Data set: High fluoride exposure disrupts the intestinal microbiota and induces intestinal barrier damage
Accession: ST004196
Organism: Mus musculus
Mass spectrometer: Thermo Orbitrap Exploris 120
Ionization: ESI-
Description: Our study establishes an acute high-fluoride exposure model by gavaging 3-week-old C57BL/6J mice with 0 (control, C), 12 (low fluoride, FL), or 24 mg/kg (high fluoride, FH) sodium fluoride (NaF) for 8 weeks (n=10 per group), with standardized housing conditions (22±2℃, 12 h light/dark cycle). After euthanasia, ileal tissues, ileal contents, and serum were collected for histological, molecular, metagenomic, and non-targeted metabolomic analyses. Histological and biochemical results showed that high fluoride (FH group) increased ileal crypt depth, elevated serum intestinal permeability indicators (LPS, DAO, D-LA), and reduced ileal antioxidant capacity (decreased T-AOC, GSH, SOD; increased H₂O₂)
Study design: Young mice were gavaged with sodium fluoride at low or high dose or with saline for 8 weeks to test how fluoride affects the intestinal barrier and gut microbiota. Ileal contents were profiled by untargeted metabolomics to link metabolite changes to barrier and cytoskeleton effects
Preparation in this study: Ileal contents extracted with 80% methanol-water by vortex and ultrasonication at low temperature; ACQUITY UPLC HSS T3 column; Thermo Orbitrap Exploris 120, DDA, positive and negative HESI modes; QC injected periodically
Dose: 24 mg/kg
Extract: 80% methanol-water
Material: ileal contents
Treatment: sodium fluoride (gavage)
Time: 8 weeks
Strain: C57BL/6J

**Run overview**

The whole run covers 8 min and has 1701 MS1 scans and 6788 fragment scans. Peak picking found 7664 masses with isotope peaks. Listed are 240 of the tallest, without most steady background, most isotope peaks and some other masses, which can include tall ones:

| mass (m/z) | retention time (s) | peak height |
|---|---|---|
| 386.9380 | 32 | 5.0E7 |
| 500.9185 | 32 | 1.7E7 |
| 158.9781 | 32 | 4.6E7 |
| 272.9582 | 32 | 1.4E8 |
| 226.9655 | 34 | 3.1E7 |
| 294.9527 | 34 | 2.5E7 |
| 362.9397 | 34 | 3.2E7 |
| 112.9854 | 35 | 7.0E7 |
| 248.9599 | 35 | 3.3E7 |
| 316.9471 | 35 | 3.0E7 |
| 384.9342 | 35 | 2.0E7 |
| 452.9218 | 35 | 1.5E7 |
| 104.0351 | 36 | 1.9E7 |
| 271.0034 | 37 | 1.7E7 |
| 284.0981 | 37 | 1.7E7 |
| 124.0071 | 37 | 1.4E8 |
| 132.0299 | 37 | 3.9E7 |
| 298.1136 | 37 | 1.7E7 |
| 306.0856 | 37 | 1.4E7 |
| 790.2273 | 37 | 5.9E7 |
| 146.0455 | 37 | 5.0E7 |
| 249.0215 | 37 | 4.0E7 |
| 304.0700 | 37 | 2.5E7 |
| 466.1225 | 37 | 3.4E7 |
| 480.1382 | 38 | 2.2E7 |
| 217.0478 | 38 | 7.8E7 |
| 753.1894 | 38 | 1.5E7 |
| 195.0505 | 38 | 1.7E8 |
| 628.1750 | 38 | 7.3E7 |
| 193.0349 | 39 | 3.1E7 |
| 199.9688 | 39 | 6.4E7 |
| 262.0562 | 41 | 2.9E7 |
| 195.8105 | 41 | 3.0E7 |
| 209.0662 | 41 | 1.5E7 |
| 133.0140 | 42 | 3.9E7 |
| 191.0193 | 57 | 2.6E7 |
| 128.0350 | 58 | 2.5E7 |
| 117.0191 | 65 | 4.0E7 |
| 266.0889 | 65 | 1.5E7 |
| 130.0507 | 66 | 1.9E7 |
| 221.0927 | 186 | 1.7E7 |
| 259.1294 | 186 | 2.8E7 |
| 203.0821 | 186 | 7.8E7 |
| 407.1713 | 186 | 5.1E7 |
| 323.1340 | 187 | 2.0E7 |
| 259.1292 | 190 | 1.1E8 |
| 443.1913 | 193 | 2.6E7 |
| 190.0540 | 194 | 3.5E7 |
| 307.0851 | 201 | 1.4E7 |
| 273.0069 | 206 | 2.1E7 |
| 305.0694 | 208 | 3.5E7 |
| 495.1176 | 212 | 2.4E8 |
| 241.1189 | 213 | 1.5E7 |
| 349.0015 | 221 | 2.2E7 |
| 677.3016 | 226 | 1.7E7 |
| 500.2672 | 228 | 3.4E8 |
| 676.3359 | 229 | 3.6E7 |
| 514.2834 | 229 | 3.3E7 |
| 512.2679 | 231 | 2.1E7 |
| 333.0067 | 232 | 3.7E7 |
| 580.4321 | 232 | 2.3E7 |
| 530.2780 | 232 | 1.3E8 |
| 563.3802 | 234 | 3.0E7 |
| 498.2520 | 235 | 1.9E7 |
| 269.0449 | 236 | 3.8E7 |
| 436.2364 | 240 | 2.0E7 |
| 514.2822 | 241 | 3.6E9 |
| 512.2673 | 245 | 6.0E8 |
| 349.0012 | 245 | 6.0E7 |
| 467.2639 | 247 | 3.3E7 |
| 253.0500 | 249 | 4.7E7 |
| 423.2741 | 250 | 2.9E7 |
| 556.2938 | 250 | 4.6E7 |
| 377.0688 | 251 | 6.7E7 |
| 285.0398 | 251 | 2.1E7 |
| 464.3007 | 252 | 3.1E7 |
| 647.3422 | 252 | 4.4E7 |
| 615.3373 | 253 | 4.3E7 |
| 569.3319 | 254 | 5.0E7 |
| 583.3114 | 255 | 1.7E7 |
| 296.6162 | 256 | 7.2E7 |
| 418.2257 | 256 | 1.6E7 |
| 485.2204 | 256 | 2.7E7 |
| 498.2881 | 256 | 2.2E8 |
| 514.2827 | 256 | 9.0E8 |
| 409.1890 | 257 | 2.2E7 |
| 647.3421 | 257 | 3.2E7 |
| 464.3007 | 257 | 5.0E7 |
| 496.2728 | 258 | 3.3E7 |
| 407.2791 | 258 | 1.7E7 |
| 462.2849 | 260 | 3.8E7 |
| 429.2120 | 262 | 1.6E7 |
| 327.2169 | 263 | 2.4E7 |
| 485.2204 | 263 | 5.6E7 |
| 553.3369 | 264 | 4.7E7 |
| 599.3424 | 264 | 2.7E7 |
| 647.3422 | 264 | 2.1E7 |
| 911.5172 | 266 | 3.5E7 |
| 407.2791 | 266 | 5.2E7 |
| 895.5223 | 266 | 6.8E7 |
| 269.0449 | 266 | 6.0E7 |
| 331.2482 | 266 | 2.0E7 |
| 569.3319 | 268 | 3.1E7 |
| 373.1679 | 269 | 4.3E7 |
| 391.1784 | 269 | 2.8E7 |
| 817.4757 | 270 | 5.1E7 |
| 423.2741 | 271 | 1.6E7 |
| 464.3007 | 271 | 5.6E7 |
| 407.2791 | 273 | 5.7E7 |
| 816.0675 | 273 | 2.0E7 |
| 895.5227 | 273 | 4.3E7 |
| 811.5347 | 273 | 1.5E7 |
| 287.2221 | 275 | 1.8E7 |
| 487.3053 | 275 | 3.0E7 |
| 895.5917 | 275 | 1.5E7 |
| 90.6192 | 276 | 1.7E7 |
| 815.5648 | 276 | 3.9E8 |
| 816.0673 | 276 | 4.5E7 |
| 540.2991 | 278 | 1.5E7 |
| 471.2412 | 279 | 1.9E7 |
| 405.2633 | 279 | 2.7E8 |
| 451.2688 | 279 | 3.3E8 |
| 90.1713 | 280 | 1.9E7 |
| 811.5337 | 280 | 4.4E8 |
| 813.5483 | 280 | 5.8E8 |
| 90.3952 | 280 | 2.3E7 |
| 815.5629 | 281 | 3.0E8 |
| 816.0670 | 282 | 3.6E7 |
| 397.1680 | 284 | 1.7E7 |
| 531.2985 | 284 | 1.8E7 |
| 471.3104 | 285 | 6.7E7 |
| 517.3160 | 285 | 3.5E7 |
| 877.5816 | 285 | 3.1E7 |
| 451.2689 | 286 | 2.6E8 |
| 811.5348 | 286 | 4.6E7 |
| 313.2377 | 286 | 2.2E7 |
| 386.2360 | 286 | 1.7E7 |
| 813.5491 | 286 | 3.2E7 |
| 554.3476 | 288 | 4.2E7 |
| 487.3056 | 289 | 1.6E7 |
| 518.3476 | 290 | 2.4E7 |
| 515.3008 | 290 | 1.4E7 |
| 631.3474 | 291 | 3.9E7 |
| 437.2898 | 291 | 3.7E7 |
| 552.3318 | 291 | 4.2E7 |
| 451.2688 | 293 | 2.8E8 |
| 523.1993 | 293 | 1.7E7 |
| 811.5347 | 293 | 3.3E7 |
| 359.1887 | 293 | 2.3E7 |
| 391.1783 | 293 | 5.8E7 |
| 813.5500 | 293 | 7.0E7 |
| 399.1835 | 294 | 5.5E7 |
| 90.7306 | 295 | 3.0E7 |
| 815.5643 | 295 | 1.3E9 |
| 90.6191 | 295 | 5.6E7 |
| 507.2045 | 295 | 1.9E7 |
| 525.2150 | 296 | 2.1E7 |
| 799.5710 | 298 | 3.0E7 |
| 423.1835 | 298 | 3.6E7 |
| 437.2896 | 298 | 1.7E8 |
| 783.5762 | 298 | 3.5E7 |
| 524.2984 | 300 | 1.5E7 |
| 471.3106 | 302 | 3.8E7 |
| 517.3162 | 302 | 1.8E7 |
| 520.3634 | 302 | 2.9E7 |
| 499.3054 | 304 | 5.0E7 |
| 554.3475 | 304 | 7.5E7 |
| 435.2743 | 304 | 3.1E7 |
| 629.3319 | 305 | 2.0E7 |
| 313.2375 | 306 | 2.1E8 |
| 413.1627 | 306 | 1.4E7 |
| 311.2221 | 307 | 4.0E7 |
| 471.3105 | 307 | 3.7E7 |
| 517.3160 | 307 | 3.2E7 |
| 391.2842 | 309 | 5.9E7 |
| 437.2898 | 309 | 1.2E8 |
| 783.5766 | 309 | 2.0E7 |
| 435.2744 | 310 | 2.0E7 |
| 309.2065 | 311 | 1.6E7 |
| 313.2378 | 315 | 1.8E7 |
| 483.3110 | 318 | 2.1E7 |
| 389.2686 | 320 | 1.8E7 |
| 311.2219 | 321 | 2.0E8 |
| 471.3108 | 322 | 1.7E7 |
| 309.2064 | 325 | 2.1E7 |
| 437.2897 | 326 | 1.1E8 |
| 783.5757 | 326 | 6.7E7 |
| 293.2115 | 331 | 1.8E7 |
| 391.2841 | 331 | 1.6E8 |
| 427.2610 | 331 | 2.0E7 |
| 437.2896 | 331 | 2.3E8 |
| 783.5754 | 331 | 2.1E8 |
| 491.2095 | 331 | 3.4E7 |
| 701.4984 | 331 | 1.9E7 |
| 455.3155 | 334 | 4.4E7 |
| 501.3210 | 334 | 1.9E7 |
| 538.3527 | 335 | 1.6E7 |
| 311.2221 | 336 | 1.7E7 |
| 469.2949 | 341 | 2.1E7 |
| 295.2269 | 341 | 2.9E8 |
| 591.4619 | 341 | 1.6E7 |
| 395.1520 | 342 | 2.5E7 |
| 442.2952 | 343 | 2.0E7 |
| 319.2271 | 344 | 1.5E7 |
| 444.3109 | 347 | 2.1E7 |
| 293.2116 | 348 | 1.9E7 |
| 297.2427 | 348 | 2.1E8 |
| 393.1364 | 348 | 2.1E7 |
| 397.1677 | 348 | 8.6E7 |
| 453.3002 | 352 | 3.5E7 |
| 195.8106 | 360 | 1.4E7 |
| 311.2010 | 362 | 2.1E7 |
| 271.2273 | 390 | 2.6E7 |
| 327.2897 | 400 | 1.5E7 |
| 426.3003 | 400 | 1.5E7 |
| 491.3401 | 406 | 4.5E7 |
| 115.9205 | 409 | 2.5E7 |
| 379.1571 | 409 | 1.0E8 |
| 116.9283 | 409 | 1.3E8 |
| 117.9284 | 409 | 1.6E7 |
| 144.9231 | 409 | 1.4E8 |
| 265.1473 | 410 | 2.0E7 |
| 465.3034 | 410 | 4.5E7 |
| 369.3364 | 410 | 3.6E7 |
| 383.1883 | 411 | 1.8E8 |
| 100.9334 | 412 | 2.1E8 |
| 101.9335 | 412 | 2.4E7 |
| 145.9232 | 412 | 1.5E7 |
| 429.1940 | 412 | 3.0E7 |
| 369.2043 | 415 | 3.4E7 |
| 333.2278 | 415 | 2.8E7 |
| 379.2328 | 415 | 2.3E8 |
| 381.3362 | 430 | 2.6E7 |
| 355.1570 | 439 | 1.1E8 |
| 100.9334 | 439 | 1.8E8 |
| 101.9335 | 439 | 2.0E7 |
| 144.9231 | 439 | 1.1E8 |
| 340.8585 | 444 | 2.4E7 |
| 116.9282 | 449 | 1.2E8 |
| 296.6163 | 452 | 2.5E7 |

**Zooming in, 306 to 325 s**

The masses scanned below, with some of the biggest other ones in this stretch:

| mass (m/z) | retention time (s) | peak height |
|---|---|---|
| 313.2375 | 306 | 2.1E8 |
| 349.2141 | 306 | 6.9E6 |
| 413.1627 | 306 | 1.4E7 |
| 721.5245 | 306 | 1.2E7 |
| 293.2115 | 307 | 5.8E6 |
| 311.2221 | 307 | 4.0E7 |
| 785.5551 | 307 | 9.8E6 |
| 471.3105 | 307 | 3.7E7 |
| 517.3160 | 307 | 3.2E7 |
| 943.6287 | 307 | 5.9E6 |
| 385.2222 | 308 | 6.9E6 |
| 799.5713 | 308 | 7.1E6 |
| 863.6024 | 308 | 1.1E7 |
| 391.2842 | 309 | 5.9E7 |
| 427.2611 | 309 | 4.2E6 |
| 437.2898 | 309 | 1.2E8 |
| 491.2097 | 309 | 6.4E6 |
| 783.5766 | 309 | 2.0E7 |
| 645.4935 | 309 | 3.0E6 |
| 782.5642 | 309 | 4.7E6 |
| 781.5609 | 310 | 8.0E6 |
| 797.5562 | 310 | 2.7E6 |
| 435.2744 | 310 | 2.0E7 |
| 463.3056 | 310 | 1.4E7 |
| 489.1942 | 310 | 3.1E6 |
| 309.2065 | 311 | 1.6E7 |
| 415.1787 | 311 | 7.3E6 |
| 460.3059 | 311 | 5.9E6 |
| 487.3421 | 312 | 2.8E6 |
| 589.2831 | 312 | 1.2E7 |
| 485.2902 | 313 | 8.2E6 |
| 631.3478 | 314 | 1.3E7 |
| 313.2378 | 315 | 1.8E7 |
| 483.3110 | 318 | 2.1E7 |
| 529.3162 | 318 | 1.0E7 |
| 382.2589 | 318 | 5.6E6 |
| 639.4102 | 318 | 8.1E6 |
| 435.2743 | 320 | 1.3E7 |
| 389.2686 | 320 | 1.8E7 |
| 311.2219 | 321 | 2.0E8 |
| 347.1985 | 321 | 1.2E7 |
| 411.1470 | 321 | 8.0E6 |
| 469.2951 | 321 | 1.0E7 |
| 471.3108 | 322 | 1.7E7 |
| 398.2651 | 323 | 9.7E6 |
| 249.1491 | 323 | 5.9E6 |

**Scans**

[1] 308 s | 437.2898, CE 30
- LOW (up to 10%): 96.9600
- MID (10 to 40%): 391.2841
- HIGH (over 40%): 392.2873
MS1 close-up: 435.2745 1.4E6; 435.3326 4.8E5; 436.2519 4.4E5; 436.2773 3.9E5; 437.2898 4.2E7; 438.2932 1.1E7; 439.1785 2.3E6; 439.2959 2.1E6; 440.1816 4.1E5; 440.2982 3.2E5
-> Ion formula probably C25H41O6-. Some main peaks are unassigned, so the spectrum may be mixed.

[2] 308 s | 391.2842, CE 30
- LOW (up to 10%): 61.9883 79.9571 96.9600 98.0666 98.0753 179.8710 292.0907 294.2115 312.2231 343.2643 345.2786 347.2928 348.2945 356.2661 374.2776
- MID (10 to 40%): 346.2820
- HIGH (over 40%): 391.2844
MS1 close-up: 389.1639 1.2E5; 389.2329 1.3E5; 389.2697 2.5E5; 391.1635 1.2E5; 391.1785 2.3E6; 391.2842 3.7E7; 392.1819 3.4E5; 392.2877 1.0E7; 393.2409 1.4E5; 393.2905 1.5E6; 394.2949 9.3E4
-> Comes out with scan 1, and together they fit one molecule, C24H40O4, as [M+HCOO]- there and [M-H]- here. The ion is then C24H39O4-.

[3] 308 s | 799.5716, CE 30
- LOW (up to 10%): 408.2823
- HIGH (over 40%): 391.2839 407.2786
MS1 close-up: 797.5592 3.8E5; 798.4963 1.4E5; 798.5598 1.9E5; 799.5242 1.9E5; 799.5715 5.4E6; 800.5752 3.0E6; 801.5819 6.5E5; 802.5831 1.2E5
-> Ion formula probably C48H79O9-.
Peak assignments:
  391.2839: C24H39O4-
  407.2786: C24H39O5-

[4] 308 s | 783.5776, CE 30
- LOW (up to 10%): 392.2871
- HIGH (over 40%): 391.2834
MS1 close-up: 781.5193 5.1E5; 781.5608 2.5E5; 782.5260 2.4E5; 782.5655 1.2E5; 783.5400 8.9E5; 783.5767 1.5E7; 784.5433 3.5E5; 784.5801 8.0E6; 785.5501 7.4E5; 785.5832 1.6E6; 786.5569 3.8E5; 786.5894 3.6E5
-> Comes out with scan 1, and the two masses fit one molecule, C24H40O4, as [M+HCOO]- there and [2M-H]- here. That would make the ion C48H79O8-.

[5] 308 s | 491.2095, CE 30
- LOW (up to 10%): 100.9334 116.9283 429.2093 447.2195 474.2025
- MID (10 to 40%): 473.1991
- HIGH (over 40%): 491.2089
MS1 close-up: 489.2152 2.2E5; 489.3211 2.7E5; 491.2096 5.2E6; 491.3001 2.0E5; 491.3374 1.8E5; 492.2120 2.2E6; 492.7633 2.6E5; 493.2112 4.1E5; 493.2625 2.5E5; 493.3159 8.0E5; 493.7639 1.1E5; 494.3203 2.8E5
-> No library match. Candidate ion formulas, none certain: C26H35O7S- 0.46. Losses from the precursor: H2O to 473.1991.

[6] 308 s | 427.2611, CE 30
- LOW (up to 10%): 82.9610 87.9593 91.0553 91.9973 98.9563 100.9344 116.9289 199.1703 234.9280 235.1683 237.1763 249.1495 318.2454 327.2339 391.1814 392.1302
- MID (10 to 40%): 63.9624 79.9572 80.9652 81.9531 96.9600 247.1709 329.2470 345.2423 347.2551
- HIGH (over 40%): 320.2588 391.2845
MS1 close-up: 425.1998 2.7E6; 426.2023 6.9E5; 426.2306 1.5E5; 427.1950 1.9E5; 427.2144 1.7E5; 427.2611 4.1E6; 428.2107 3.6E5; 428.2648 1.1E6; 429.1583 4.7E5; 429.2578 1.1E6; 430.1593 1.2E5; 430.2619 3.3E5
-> Comes out with scan 1, and together they fit one molecule, C24H40O4, as [M+HCOO]- there and [M+Cl]- here. The ion is then C24H40ClO4-.

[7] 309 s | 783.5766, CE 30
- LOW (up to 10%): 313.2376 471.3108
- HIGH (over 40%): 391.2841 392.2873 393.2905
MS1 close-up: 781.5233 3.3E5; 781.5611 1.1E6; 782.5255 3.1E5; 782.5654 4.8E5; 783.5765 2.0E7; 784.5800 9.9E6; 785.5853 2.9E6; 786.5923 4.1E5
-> Elutes with scan 1, and together they fit one molecule, C24H40O4, as [M+HCOO]- there and [2M-H]- here. That would make the ion C48H79O8-.

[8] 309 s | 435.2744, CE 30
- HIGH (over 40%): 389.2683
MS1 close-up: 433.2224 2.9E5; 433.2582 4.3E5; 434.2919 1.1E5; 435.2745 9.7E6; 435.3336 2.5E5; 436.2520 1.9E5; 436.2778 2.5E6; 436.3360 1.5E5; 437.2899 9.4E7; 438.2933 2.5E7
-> Composition C25H39O6-; not identified further. Class: Steroids and steroid derivatives.
Peak assignments:
  389.2683: C24H37O4- (loss of CH2O2)

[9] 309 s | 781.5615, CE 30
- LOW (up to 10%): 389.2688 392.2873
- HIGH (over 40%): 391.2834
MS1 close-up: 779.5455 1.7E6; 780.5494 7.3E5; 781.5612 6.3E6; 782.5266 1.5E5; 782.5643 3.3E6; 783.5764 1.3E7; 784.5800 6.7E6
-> Ion formula probably C48H77O8-.

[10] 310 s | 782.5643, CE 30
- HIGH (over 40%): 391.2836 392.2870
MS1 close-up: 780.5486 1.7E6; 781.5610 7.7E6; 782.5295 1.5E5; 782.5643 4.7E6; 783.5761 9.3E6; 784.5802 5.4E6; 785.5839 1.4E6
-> Tentatively CC(CCC(=O)OC1CCC2(C)C(C1)CC(O)C1C2CC(O)C2(C)C(C(C)CCC(=O)O)CCC12)C1CCC2C3CCC4CC(O)CCC4(C)C3CC(O)C12C or a related isomer (C48H78O8, [M-H]-). Class: Steroids and steroid derivatives. The selected precursor is its M+1 isotope peak.

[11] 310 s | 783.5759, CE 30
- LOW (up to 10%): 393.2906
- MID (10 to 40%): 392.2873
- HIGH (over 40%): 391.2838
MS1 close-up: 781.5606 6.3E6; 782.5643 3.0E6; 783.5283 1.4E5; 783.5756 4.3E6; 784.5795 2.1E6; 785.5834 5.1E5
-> Elutes with scan 1, and the two masses fit one molecule, C24H40O4, as [M+HCOO]- there and [2M-H]- here. The ion is then C48H79O8-.
Peak assignments:
  391.2838: C24H39O4-

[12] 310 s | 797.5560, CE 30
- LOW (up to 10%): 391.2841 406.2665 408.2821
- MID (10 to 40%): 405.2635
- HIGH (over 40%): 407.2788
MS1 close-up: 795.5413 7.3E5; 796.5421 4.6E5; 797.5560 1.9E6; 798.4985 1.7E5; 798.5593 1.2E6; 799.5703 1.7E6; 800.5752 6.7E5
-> C48H77O9-; most likely C48H78O9 as [M-H]-. No structure assigned. Class: Steroids and steroid derivatives.
Peak assignments:
  391.2841: C24H39O4-
  405.2635: C24H37O5-
  407.2788: C24H39O5-

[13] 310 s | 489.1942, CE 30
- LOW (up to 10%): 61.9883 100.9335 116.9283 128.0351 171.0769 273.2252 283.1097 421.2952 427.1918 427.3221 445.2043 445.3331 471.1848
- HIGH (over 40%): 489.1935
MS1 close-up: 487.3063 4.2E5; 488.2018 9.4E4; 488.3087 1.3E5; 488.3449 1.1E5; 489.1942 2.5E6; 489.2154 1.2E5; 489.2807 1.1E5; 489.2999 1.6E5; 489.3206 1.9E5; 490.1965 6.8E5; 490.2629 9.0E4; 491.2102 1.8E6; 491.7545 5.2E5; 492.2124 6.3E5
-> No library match. No confident formula. Losses from the precursor: H2O to 471.1848, CO2 to 445.2043. By mass alone: 171.0769 C7H11N2O3-, 128.0351 C5H6NO3-.

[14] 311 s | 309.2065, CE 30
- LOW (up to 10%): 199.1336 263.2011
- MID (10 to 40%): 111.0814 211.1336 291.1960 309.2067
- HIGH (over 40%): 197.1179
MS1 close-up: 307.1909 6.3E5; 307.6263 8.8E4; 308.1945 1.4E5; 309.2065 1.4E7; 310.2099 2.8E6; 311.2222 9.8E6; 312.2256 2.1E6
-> Composition C18H29O4-; not identified further. Possibly formed in the source.
Peak assignments:
  111.0814: C7H11O-
  197.1179: C11H17O3-
  199.1336: C11H19O3-
  211.1336: C12H19O3- (loss of C6H10O)
  263.2011: C17H27O2- (loss of CH2O2)
  291.1960: C18H27O3- (loss of H2O)
  309.2067: precursor

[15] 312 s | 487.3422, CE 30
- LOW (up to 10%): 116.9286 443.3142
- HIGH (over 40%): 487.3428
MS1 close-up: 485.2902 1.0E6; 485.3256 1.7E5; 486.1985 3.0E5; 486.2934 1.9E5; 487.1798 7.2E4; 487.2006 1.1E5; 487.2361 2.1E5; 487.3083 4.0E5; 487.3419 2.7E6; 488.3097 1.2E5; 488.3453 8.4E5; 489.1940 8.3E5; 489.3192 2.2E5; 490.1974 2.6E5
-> Ion formula probably C30H47O5-.

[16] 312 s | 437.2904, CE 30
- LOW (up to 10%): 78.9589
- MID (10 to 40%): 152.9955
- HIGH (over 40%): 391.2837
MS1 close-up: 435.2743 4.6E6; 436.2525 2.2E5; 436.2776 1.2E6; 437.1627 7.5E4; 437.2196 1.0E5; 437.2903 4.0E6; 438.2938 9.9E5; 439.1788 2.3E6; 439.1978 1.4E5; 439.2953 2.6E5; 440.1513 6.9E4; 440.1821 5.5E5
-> Composition C25H41O6-; not identified further. Class: Steroids and steroid derivatives.
Peak assignments:
  391.2837: C24H39O4- (loss of CH2O2)

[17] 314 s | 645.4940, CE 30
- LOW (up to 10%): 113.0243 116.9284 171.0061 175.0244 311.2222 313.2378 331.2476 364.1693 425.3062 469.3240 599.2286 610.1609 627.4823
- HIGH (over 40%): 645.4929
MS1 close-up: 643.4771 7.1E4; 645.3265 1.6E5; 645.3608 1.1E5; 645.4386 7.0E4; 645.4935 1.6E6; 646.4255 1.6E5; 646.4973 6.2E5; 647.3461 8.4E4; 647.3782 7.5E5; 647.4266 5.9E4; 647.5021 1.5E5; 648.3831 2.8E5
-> C36H69O9-; most likely C36H70O9 as [M-H]-. No structure assigned. This scan alone may not settle the call.
Peak assignments:
  113.0243: C5H5O3-
  175.0244: C6H7O6-
  311.2222: C18H31O4-
  313.2378: C18H33O4-
  331.2476: C18H35O5-
  627.4823: C36H67O8- (loss of H2O)
  645.4929: precursor
Chance of each structure for C36H70O9 [M-H]-:
  O=C(O)CCCCCCCC(O)C(O)CCCCCCCCOC(=O)CCCCCCCC(O)C(O)CCCCCCCCO: 17%
  O=C(O)CCCCCCCC(OC(CCCCCCCC(=O)O)C(O)CCCCCCCCO)C(O)CCCCCCCCO (in silico): 3%
  something else: 80%

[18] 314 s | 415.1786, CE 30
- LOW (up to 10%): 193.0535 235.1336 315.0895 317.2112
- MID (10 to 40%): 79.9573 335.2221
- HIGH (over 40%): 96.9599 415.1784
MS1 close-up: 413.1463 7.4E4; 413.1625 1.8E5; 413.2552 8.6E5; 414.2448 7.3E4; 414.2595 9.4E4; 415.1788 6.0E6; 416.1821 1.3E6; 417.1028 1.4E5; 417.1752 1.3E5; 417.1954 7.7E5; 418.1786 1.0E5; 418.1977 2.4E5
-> C20H31O7S-; most likely C20H32O7S as [M-H]-. No structure assigned.
Peak assignments:
  96.9599: HO4S-
  193.0535: C7H13O4S-
  235.1336: C14H19O3-
  315.0895: C14H19O6S-
  317.2112: C20H29O3- (loss of H2O4S)
  335.2221: C20H31O4- (loss of SO3)
  415.1784: precursor

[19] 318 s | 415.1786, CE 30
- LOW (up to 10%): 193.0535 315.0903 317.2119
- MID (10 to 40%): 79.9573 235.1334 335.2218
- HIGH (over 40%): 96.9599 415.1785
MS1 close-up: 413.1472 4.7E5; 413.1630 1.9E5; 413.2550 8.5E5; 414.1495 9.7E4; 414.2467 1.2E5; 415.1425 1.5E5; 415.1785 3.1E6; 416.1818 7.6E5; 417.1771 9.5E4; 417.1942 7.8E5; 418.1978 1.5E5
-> C20H31O7S-; most likely C20H32O7S as [M-H]-. No structure assigned.
Peak assignments:
  96.9599: HO4S-
  193.0535: C7H13O4S-
  235.1334: C14H19O3-
  315.0903: C14H19O6S-
  317.2119: C20H29O3- (loss of H2O4S)
  335.2218: C20H31O4- (loss of SO3)
  415.1785: precursor

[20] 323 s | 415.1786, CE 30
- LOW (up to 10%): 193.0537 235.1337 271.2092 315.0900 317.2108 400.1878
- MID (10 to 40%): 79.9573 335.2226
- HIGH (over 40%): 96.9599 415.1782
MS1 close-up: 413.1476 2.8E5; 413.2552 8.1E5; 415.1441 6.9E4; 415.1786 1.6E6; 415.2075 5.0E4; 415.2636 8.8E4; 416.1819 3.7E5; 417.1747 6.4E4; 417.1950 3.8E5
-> C20H31O7S-; most likely C20H32O7S as [M-H]-. No structure assigned.
Peak assignments:
  96.9599: HO4S-
  193.0537: C7H13O4S-
  235.1337: C14H19O3-
  315.0900: C14H19O6S-
  317.2108: C20H29O3- (loss of H2O4S)
  335.2226: C20H31O4- (loss of SO3)
  415.1782: precursor

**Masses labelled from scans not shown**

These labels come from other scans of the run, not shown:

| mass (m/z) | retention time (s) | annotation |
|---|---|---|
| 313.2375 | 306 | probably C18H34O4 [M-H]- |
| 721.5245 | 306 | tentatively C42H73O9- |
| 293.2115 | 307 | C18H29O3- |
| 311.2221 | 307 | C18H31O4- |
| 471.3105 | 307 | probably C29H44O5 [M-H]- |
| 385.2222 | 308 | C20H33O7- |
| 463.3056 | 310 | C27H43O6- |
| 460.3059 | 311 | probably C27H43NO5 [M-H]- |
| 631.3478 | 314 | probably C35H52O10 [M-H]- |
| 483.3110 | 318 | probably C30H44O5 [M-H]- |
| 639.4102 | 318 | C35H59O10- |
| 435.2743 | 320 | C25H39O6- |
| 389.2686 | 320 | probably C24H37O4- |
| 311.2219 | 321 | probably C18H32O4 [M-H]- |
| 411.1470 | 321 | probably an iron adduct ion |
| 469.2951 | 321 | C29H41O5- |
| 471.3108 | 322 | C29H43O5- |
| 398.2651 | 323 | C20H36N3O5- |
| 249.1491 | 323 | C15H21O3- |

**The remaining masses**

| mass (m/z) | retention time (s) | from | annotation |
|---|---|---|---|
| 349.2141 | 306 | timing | probably [M+Cl]- of the molecule that gives 313.2375 (C18H34O4) |
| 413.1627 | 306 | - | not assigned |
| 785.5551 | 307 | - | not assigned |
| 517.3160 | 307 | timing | probably [M+HCOO]- of the molecule that gives 471.3105 (C29H44O5) |
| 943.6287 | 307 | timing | probably [2M-H]- of the molecule that gives 471.3105 (C29H44O5) |
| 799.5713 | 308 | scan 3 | tentatively C48H79O9- |
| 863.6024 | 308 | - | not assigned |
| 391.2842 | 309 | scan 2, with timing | probably [M-H]- of the molecule that gives 437.2898 (tentatively C24H40O4) |
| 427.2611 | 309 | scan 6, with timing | probably [M+Cl]- of the molecule that gives 437.2898 (tentatively C24H40O4) |
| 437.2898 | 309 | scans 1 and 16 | tentatively C25H41O6- (the spectrum may be mixed), which with 391.2842, 427.2611 and 783.5766 fits [M+HCOO]- of C24H40O4 |
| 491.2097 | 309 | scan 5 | not assigned |
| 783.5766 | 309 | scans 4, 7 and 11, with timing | probably [2M-H]- of the molecule that gives 437.2898 (tentatively C24H40O4) |
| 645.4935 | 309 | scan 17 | probably C36H70O9 [M-H]- |
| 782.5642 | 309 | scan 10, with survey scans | probably an isotope peak of 781.5609 |
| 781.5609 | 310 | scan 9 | tentatively C48H77O8- |
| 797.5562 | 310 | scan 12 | probably C48H78O9 [M-H]- |
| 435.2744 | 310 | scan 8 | C25H39O6- |
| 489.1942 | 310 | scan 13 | not assigned |
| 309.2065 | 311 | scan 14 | C18H29O4- |
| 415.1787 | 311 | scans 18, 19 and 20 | probably C20H32O7S [M-H]- |
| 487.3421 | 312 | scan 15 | tentatively C30H47O5- |
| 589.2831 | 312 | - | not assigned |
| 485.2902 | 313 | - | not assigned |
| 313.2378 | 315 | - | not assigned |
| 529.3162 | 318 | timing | probably [M+HCOO]- of the molecule that gives 483.3110 (C30H44O5) |
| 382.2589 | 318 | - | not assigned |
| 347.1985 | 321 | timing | probably [M+Cl]- of the molecule that gives 311.2219 (C18H32O4) |

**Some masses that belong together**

- At 306 s, 2 masses probably come from one molecule, C18H34O4: 313.2375 [M-H]- and 349.2141 [M+Cl]-.
- At 307 s, 3 masses probably come from one molecule, C29H44O5: 471.3105 [M-H]-, 517.3160 [M+HCOO]- and 943.6287 [2M-H]-.
- At 309 s, 4 masses probably come from one molecule, C24H40O4: 437.2898 [M+HCOO]-, 391.2842 [M-H]-, 427.2611 [M+Cl]- and 783.5766 [2M-H]-.
- At 318 s, 2 masses probably come from one molecule, C30H44O5: 483.3110 [M-H]- and 529.3162 [M+HCOO]-.
- At 321 s, 2 masses probably come from one molecule, C18H32O4: 311.2219 [M-H]- and 347.1985 [M+Cl]-.